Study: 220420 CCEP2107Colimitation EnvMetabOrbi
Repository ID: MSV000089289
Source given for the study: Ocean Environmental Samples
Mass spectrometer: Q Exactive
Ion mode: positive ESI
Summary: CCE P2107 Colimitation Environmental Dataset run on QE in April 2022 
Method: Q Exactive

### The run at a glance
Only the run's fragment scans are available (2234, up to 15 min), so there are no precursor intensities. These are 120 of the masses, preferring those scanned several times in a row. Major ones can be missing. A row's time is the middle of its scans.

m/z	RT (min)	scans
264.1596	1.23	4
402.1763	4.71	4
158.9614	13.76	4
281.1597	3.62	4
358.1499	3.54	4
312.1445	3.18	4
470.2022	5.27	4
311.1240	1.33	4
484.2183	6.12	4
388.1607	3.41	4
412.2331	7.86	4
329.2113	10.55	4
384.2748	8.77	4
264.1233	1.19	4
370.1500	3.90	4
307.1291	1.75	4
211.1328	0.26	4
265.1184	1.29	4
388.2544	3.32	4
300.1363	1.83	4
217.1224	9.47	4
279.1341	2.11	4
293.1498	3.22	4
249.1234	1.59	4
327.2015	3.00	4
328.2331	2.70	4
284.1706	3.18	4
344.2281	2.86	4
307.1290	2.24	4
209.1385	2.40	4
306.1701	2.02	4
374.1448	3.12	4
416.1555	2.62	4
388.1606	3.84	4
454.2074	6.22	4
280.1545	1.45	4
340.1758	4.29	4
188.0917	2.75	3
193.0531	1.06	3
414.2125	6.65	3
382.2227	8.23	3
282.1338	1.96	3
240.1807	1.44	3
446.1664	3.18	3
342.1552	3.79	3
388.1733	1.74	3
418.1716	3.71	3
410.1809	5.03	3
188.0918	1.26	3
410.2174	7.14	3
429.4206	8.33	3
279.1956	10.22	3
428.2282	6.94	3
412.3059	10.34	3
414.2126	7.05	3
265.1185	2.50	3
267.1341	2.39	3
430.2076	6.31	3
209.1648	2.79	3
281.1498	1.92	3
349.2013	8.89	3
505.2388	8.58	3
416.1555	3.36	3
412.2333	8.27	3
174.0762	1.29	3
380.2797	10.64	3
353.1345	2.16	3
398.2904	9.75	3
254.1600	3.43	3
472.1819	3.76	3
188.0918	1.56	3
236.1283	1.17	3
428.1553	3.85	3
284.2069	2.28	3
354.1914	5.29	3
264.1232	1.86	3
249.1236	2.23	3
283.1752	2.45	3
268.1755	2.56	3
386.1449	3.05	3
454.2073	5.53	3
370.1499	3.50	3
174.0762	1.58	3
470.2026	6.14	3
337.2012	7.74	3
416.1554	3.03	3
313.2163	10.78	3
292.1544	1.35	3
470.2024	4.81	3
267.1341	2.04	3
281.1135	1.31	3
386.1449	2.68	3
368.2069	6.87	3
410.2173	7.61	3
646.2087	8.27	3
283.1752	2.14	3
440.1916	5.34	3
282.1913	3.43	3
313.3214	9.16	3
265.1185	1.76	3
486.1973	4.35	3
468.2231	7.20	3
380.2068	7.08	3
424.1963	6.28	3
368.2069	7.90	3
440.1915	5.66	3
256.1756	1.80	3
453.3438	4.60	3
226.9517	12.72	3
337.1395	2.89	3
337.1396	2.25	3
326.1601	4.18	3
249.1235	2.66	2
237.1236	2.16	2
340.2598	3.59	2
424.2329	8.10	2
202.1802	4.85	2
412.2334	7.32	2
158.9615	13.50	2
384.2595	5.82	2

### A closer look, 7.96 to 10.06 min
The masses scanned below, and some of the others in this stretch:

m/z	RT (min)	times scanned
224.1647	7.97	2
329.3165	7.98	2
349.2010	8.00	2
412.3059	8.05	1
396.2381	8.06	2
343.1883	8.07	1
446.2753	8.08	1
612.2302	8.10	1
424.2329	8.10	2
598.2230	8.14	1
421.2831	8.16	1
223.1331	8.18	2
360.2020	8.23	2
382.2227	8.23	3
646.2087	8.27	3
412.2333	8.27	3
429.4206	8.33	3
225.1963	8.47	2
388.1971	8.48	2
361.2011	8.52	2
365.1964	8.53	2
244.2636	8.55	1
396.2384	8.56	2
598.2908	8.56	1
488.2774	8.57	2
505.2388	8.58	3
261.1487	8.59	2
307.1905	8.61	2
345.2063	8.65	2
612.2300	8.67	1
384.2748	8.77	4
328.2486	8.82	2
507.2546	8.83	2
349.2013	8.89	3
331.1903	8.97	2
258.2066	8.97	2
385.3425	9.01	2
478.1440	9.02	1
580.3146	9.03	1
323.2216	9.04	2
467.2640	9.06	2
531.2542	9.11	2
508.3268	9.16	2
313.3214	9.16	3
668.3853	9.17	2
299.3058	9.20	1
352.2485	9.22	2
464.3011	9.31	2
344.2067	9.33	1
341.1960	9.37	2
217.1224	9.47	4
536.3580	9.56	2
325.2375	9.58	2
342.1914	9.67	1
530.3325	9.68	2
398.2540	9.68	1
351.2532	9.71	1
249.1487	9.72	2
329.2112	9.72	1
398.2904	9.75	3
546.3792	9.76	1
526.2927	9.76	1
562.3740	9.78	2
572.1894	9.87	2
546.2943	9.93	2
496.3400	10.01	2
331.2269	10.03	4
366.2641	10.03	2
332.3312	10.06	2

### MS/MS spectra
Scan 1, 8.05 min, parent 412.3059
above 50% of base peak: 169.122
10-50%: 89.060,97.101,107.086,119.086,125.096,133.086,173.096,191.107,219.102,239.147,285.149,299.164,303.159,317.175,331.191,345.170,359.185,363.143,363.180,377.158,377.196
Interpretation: Ion formula probably C23H42NO5+. (p = 0.85).
Peaks:
  219.102 = C13H15O3+
  191.107 = C12H15O2+
  173.096 = C12H13O+
  169.122 = C10H17O2+
  125.096 = C8H13O+
  119.086 = C9H11+
  107.086 = C8H11+
  97.101 = C7H13+

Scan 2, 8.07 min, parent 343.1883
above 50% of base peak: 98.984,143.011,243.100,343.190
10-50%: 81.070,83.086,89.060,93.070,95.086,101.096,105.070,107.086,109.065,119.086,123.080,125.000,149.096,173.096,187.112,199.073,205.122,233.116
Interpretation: Likely formula C14H31O7P ([M+H]+, ion C14H32O7P+). (p = 0.75).
Peaks:
  343.190 = C14H32O7P+ (precursor)
  243.100 = C8H20O6P+
  205.122 = C13H17O2+
  199.073 = C6H16O5P+
  187.112 = C13H15O+
  173.096 = C12H13O+
  149.096 = C10H13O+
  143.011 = C2H8O5P+
  125.000 = C2H6O4P+
  123.080 = C8H11O+
  119.086 = C9H11+
  109.065 = C7H9O+
  107.086 = C8H11+
  105.070 = C8H9+
  101.096 = C6H13O+
  98.984 = H4O4P+
  95.086 = C7H11+
  93.070 = C7H9+
  89.060 = C4H9O2+
  83.086 = C6H11+
  81.070 = C6H9+
Chance of each structure for C14H31O7P [M+H]+:
  0.18 bis(2-butoxyethyl) 2-hydroxyethyl phosphate, CCCCOCCOP(=O)(OCCO)OCCOCCCC
  0.82 something else

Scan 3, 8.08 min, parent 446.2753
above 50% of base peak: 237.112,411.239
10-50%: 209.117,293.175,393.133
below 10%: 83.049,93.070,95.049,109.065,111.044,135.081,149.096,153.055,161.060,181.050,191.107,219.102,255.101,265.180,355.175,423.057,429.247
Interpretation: Likely formula C22H36O8 ([M+NH4]+, ion C22H40NO8+). (p = 0.79).
Peaks:
  411.239 = C22H35O7+ (H2O + NH3 lost)
  237.112 = C13H17O4+
  219.102 = C13H15O3+
  209.117 = C12H17O3+
  191.107 = C12H15O2+
  181.050 = C9H9O4+
  153.055 = C8H9O3+
  135.081 = C9H11O+

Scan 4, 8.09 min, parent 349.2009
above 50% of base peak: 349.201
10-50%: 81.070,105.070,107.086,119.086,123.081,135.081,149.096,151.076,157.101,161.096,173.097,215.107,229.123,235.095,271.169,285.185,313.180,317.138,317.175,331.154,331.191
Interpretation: Likely formula C20H28O5 ([M+H]+, ion C20H29O5+). (p = 0.83).
Peaks:
  349.201 = C20H29O5+ (precursor)
  331.191 = C20H27O4+ (H2O lost)
  317.175 = C19H25O4+ (CH4O lost)
  313.180 = C20H25O3+ (2 H2O lost)
  285.185 = C19H25O2+ (CH2O2 + H2O lost)
  271.169 = C18H23O2+ (C2H6O3 lost)
  229.123 = C15H17O2+
  215.107 = C14H15O2+
  173.097 = C12H13O+
  161.096 = C11H13O+
  157.101 = C12H13+
  151.076 = C9H11O2+
  149.096 = C10H13O+
  135.081 = C9H11O+
  123.081 = C8H11O+
  119.086 = C9H11+
  107.086 = C8H11+
  105.070 = C8H9+
  81.070 = C6H9+
Chance of each structure for C20H28O5 [M+H]+:
  0.15 Tricholomalide A, C=C1COC2C3C(=O)CC(C(C)C)C3(C)CC3OC(=O)CC3(C)C12O
  0.05 CC(C)C12C=C3C(O)CC4C5(C)CCC(OC5=O)C4(C)C3(CC1)OO2
  0.80 something else

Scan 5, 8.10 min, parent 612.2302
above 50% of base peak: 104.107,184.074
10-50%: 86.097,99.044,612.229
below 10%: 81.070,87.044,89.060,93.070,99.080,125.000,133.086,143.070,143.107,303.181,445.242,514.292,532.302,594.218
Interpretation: Small ions: 133.086 C6H13O3+, 104.107 C5H14NO+, 99.044 C5H7O2+, 89.060 C4H9O2+, 86.097 C5H12N+. Tentative formulas, best first: C23H43NNaO14S+, score 0.14. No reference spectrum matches.

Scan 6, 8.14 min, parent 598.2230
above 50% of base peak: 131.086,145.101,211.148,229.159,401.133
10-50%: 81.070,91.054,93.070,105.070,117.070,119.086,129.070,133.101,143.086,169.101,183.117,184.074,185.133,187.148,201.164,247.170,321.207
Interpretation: Tentative formulas, best first: C38H32NO6+, score 0.65. If C38H32NO6+: peaks explained: 401.133 C32H17+, 229.159 C16H21O+, 211.148 C16H19+, 187.148 C14H19+, 185.133 C14H17+, 183.117 C14H15+, 169.101 C13H13+, 145.101 C11H13+, 143.086 C11H11+, 133.101 C10H13+, 131.086 C10H11+, 129.070 C10H9+, 119.086 C9H11+, 117.070 C9H9+, 105.070 C8H9+, 93.070 C7H9+, 91.054 C7H7+, 81.070 C6H9+. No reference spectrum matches.

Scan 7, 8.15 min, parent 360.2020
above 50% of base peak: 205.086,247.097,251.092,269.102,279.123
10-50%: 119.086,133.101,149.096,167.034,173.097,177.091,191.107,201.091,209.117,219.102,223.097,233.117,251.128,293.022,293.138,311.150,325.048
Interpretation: Reads as calcium adduct ion (CaC12H33N4O4Na+). (p = 0.54)

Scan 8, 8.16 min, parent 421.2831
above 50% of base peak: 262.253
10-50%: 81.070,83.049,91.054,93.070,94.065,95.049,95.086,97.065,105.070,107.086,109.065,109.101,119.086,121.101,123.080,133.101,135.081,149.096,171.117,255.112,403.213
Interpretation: Ion formula probably C20H42N2O5P+. A better scan would help confirm this. (p = 0.69).
Peaks:
  262.253 = C18H32N+
  171.117 = C13H15+
  149.096 = C10H13O+
  135.081 = C9H11O+
  133.101 = C10H13+
  123.080 = C8H11O+
  121.101 = C9H13+
  119.086 = C9H11+
  109.101 = C8H13+
  109.065 = C7H9O+
  107.086 = C8H11+
  105.070 = C8H9+
  97.065 = C6H9O+
  95.086 = C7H11+
  95.049 = C6H7O+
  94.065 = C6H8N+
  93.070 = C7H9+
  91.054 = C7H7+
  83.049 = C5H7O+
  81.070 = C6H9+

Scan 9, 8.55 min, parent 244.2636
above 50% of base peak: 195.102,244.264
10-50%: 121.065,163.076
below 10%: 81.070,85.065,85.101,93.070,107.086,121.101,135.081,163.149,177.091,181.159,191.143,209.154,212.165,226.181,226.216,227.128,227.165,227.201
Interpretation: Ion formula probably C15H34NO+. The call may need more than this one scan.

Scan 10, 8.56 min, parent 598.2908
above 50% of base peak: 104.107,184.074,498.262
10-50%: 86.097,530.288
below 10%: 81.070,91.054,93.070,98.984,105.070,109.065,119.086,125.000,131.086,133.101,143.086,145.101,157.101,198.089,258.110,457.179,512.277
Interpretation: A weak lead: PC 20:3, C28H50NO8P, [M+K]+. (p = 0.68).
Peaks:
  104.107 = C5H14NO+
  86.097 = C5H12N+

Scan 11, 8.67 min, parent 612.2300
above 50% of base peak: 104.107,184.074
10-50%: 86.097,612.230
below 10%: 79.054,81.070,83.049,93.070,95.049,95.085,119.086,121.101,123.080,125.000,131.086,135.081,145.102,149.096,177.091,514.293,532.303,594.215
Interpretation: Small ions: 104.107 C5H14NO+, 86.097 C5H12N+. Tentative formulas, best first: C28H38NO14+, score 0.41; C39H35NO4P+, score 0.09. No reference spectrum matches.

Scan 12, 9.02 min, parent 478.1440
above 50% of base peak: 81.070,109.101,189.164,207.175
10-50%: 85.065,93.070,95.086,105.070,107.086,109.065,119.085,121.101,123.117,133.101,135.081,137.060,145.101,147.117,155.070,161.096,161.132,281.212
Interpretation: Small ions: 161.132 C12H17+, 155.070 C8H11O3+, 147.117 C11H15+, 145.101 C11H13+, 135.081 C9H11O+, 133.101 C10H13+, 123.117 C9H15+, 121.101 C9H13+, 109.101 C8H13+, 109.065 C7H9O+, 107.086 C8H11+, 105.070 C8H9+, 95.086 C7H11+, 93.070 C7H9+, 85.065 C5H9O+, 81.070 C6H9+. No confident formula. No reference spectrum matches.

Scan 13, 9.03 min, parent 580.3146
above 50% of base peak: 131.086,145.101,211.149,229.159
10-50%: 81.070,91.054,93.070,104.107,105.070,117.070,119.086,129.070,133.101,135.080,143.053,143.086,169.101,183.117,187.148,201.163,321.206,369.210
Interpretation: Tentative formulas, best first: C27H50NO10S+, score 0.73. If C27H50NO10S+: fragment formulas: 369.210 C20H33O4S+, 321.206 C19H29O4+, 229.159 C16H21O+, 211.149 C16H19+, 201.163 C15H21+, 187.148 C14H19+, 183.117 C14H15+, 169.101 C13H13+, 145.101 C11H13+, 143.086 C11H11+, 143.053 C7H11OS+, 135.080 C9H11O+, 133.101 C10H13+, 131.086 C10H11+, 129.070 C10H9+, 119.086 C9H11+, 117.070 C9H9+, 105.070 C8H9+, 93.070 C7H9+, 91.054 C7H7+, 81.070 C6H9+. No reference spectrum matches.

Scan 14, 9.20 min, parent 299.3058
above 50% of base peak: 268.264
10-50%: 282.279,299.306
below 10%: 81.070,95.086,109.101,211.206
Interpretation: Tentatively N-[3-(methylamino)propyl]tetradecanamide, CCCCCCCCCCCCCC(=O)NCCCNC or a related isomer (C18H38N2O, [M+H]+). (p = 0.66).
Peaks:
  299.306 = C18H39N2O+ (precursor)
  282.279 = C18H36NO+ (NH3 lost)
  268.264 = C17H34NO+ (CH5N lost)

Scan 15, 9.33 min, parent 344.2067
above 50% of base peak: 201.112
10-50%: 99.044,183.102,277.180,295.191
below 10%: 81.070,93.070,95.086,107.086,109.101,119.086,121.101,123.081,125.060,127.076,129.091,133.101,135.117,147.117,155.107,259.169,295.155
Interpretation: Tentative formulas, best first: C17H30NO6+, score 0.89. If C17H30NO6+: peaks explained: 295.155 C16H23O5+, 201.112 C10H17O4+, 183.102 C10H15O3+, 155.107 C9H15O2+, 147.117 C11H15+, 135.117 C10H15+, 133.101 C10H13+, 129.091 C7H13O2+, 127.076 C7H11O2+, 125.060 C7H9O2+, 123.081 C8H11O+, 121.101 C9H13+, 119.086 C9H11+, 109.101 C8H13+, 107.086 C8H11+, 99.044 C5H7O2+, 95.086 C7H11+, 93.070 C7H9+, 81.070 C6H9+. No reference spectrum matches.

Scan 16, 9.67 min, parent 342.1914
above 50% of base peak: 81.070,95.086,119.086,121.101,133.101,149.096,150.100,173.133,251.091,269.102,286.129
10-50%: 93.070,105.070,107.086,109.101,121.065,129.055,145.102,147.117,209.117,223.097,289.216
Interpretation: Ion formula probably C17H28NO6+. (p = 0.78).
Peaks:
  286.129 = C13H20NO6+ (C4H8 lost)
  269.102 = C13H17O6+ (C4H11N lost)
  223.097 = C12H15O4+
  209.117 = C12H17O3+
  173.133 = C13H17+
  149.096 = C10H13O+
  147.117 = C11H15+
  145.102 = C11H13+
  133.101 = C10H13+
  129.055 = C6H9O3+
  121.101 = C9H13+
  121.065 = C8H9O+
  119.086 = C9H11+
  109.101 = C8H13+
  107.086 = C8H11+
  105.070 = C8H9+
  95.086 = C7H11+
  93.070 = C7H9+
  81.070 = C6H9+

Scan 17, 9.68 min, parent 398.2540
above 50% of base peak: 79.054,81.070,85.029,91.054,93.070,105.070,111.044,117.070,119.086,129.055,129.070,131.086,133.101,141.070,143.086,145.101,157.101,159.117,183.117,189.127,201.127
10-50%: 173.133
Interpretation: Likely formula C21H32O6 ([M+NH4]+, ion C21H36NO6+). (p = 0.88).
Peaks:
  201.127 = C14H17O+
  189.127 = C13H17O+
  183.117 = C14H15+
  173.133 = C13H17+
  159.117 = C12H15+
  157.101 = C12H13+
  145.101 = C11H13+
  143.086 = C11H11+
  141.070 = C11H9+
  133.101 = C10H13+
  131.086 = C10H11+
  129.070 = C10H9+
  129.055 = C6H9O3+
  119.086 = C9H11+
  117.070 = C9H9+
  111.044 = C6H7O2+
  105.070 = C8H9+
  93.070 = C7H9+
  91.054 = C7H7+
  85.029 = C4H5O2+
  81.070 = C6H9+
  79.054 = C6H7+

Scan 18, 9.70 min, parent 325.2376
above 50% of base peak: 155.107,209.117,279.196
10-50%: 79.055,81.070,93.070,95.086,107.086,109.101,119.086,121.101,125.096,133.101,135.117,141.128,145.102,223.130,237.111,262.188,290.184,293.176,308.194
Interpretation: Likely formula C19H32O4 ([M+H]+, ion C19H33O4+). (p = 0.84).
Peaks:
  279.196 = C17H27O3+ (C2H6O lost)
  209.117 = C12H17O3+
  155.107 = C9H15O2+
  145.102 = C11H13+
  141.128 = C9H17O+
  135.117 = C10H15+
  133.101 = C10H13+
  125.096 = C8H13O+
  121.101 = C9H13+
  119.086 = C9H11+
  109.101 = C8H13+
  107.086 = C8H11+
  95.086 = C7H11+
  93.070 = C7H9+
  81.070 = C6H9+
  79.055 = C6H7+

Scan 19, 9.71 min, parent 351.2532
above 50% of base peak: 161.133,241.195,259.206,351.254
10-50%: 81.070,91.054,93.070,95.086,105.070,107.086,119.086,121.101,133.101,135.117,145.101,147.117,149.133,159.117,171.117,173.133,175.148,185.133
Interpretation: Composition C21H35O4+; not identified further. (p = 1.00).
Peaks:
  351.254 = C21H35O4+ (precursor)
  259.206 = C18H27O+ (C3H8O3 lost)
  241.195 = C18H25+
  185.133 = C14H17+
  175.148 = C13H19+
  173.133 = C13H17+
  171.117 = C13H15+
  161.133 = C12H17+
  159.117 = C12H15+
  149.133 = C11H17+
  147.117 = C11H15+
  145.101 = C11H13+
  135.117 = C10H15+
  133.101 = C10H13+
  121.101 = C9H13+
  119.086 = C9H11+
  107.086 = C8H11+
  105.070 = C8H9+
  95.086 = C7H11+
  93.070 = C7H9+
  91.054 = C7H7+
  81.070 = C6H9+

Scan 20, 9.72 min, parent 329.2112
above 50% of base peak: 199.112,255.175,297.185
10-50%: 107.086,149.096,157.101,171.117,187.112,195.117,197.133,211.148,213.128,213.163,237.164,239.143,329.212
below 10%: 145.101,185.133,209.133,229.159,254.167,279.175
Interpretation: Composition C21H29O3+; not identified further. (p = 1.00).
Peaks:
  329.212 = C21H29O3+ (precursor)
  297.185 = C20H25O2+ (CH4O lost)
  279.175 = C20H23O+
  255.175 = C18H23O+ (C3H6O2 lost)
  239.143 = C17H19O+ (C4H10O2 lost)
  237.164 = C18H21+ (C3H8O3 lost)
  229.159 = C16H21O+
  213.163 = C16H21+
  213.128 = C15H17O+
  211.148 = C16H19+
  209.133 = C16H17+
  199.112 = C14H15O+
  197.133 = C15H17+
  195.117 = C15H15+
  187.112 = C13H15O+
  185.133 = C14H17+
  171.117 = C13H15+
  157.101 = C12H13+
  149.096 = C10H13O+
  145.101 = C11H13+
  107.086 = C8H11+

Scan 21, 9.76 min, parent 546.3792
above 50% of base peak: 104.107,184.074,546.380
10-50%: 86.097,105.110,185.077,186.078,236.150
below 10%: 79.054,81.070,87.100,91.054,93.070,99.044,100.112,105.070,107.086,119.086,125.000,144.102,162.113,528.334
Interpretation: Level 3: LDGTS 22:6 | C32H51NO6 | [M+H]+.
Peaks:
  546.380 = C32H52NO6+ (precursor)
  236.150 = C10H22NO5+
  162.113 = C7H16NO3+
  144.102 = C7H14NO2+
  119.086 = C9H11+
  107.086 = C8H11+
  105.070 = C8H9+
  100.112 = C6H14N+
  99.044 = C5H7O2+
  93.070 = C7H9+
  91.054 = C7H7+
  81.070 = C6H9+
  79.054 = C6H7+

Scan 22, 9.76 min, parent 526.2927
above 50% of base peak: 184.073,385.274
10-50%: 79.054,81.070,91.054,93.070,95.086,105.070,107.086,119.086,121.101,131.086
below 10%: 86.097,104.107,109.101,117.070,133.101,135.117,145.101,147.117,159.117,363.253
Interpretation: Composition C27H45NO7P+; not identified further. (p = 0.99). Likely class: Glycerophospholipids.
Peaks:
  385.274 = C25H37O3+
  363.253 = C22H35O4+
  184.073 = C5H15NO4P+
  159.117 = C12H15+
  147.117 = C11H15+
  145.101 = C11H13+
  135.117 = C10H15+
  133.101 = C10H13+
  131.086 = C10H11+
  121.101 = C9H13+
  119.086 = C9H11+
  117.070 = C9H9+
  109.101 = C8H13+
  107.086 = C8H11+
  105.070 = C8H9+
  104.107 = C5H14NO+
  95.086 = C7H11+
  93.070 = C7H9+
  91.054 = C7H7+
  86.097 = C5H12N+
  81.070 = C6H9+
  79.054 = C6H7+

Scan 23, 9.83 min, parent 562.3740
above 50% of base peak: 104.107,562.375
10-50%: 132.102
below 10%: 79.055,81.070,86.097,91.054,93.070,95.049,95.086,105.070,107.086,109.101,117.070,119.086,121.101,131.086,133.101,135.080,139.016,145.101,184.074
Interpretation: Tentatively LDGCC 22:6, CCC=CCC=CCC=CCC=CCC=CCC=CCCC(=O)OCC(O)COC(OCC[N+](C)(C)C)C(=O)[O-] or a related isomer (C32H51NO7, [M+H]+). (p = 0.64).
Peaks:
  562.375 = C32H52NO7+ (precursor)
  132.102 = C6H14NO2+
  119.086 = C9H11+
  105.070 = C8H9+
  104.107 = C5H14NO+
  95.086 = C7H11+
  93.070 = C7H9+
  91.054 = C7H7+
  86.097 = C5H12N+
  81.070 = C6H9+

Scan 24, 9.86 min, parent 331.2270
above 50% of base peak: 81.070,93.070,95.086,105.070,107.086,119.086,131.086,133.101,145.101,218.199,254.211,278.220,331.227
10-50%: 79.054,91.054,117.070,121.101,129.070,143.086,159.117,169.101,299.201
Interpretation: Composition C21H31O3+; not identified further. (p = 1.00).
Peaks:
  331.227 = C21H31O3+ (precursor)
  299.201 = C20H27O2+ (CH4O lost)
  169.101 = C13H13+
  159.117 = C12H15+
  145.101 = C11H13+
  143.086 = C11H11+
  133.101 = C10H13+
  131.086 = C10H11+
  129.070 = C10H9+
  121.101 = C9H13+
  119.086 = C9H11+
  117.070 = C9H9+
  107.086 = C8H11+
  105.070 = C8H9+
  95.086 = C7H11+
  93.070 = C7H9+
  91.054 = C7H7+
  81.070 = C6H9+
  79.054 = C6H7+

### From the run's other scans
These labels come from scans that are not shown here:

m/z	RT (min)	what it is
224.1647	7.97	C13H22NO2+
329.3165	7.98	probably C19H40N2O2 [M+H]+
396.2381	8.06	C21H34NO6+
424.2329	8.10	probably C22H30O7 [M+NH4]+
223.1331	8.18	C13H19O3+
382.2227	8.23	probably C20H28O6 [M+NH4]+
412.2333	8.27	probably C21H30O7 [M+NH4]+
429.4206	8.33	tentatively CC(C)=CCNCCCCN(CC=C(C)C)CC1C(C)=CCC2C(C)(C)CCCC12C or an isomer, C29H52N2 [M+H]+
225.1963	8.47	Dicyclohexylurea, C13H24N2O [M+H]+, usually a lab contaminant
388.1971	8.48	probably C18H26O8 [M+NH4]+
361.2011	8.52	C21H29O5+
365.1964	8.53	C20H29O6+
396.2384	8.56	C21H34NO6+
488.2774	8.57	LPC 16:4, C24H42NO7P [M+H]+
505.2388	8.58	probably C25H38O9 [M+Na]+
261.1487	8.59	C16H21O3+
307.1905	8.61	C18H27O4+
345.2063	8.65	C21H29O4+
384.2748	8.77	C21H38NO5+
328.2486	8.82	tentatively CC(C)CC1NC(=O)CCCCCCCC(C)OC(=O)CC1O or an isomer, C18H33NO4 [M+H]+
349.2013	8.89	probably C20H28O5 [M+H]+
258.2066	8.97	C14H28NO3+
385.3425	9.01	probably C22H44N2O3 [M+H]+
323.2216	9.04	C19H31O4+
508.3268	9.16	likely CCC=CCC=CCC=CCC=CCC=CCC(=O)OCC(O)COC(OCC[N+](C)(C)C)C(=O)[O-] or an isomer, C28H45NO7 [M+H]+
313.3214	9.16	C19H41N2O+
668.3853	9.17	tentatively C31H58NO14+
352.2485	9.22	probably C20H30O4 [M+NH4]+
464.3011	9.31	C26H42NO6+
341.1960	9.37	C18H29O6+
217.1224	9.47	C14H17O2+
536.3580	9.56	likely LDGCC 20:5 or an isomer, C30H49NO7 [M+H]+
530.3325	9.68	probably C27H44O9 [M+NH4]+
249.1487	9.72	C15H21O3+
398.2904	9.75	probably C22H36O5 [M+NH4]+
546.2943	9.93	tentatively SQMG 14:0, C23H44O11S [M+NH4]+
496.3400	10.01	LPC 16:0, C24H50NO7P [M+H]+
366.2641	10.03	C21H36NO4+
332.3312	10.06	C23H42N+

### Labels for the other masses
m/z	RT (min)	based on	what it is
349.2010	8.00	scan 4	probably C20H28O5 [M+H]+
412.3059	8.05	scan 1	tentatively C23H42NO5+
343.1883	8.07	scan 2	probably C14H31O7P [M+H]+
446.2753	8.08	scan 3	probably C22H36O8 [M+NH4]+
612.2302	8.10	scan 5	not assigned
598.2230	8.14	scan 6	not assigned
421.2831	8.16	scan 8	tentatively C20H42N2O5P+
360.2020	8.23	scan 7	probably a calcium adduct ion
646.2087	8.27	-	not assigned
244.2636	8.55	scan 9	tentatively C15H34NO+
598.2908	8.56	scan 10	tentatively PC 20:3, C28H50NO8P [M+K]+
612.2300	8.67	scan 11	not assigned
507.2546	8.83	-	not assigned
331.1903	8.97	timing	probably [M+H-H2O]+ of the molecule that gives 349.2013 (C20H28O5)
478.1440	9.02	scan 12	not assigned
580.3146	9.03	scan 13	not assigned
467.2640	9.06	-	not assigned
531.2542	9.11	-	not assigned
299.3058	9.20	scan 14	tentatively N-[3-(methylamino)propyl]tetradecanamide or an isomer, C18H38N2O [M+H]+, usually a lab contaminant
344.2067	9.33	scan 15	not assigned
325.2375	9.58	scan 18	probably C19H32O4 [M+H]+
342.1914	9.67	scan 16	tentatively C17H28NO6+
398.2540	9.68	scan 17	probably C21H32O6 [M+NH4]+
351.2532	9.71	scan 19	C21H35O4+
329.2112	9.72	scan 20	C21H29O3+
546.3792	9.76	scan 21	LDGTS 22:6, C32H51NO6 [M+H]+
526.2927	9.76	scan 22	C27H45NO7P+
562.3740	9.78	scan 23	tentatively LDGCC 22:6 or an isomer, C32H51NO7 [M+H]+
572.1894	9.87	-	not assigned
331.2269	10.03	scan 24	C21H31O3+

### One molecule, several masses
- At 8.89 min, 2 masses probably come from one molecule, C20H28O5: 349.2013 [M+H]+ and 331.1903 [M+H-H2O]+.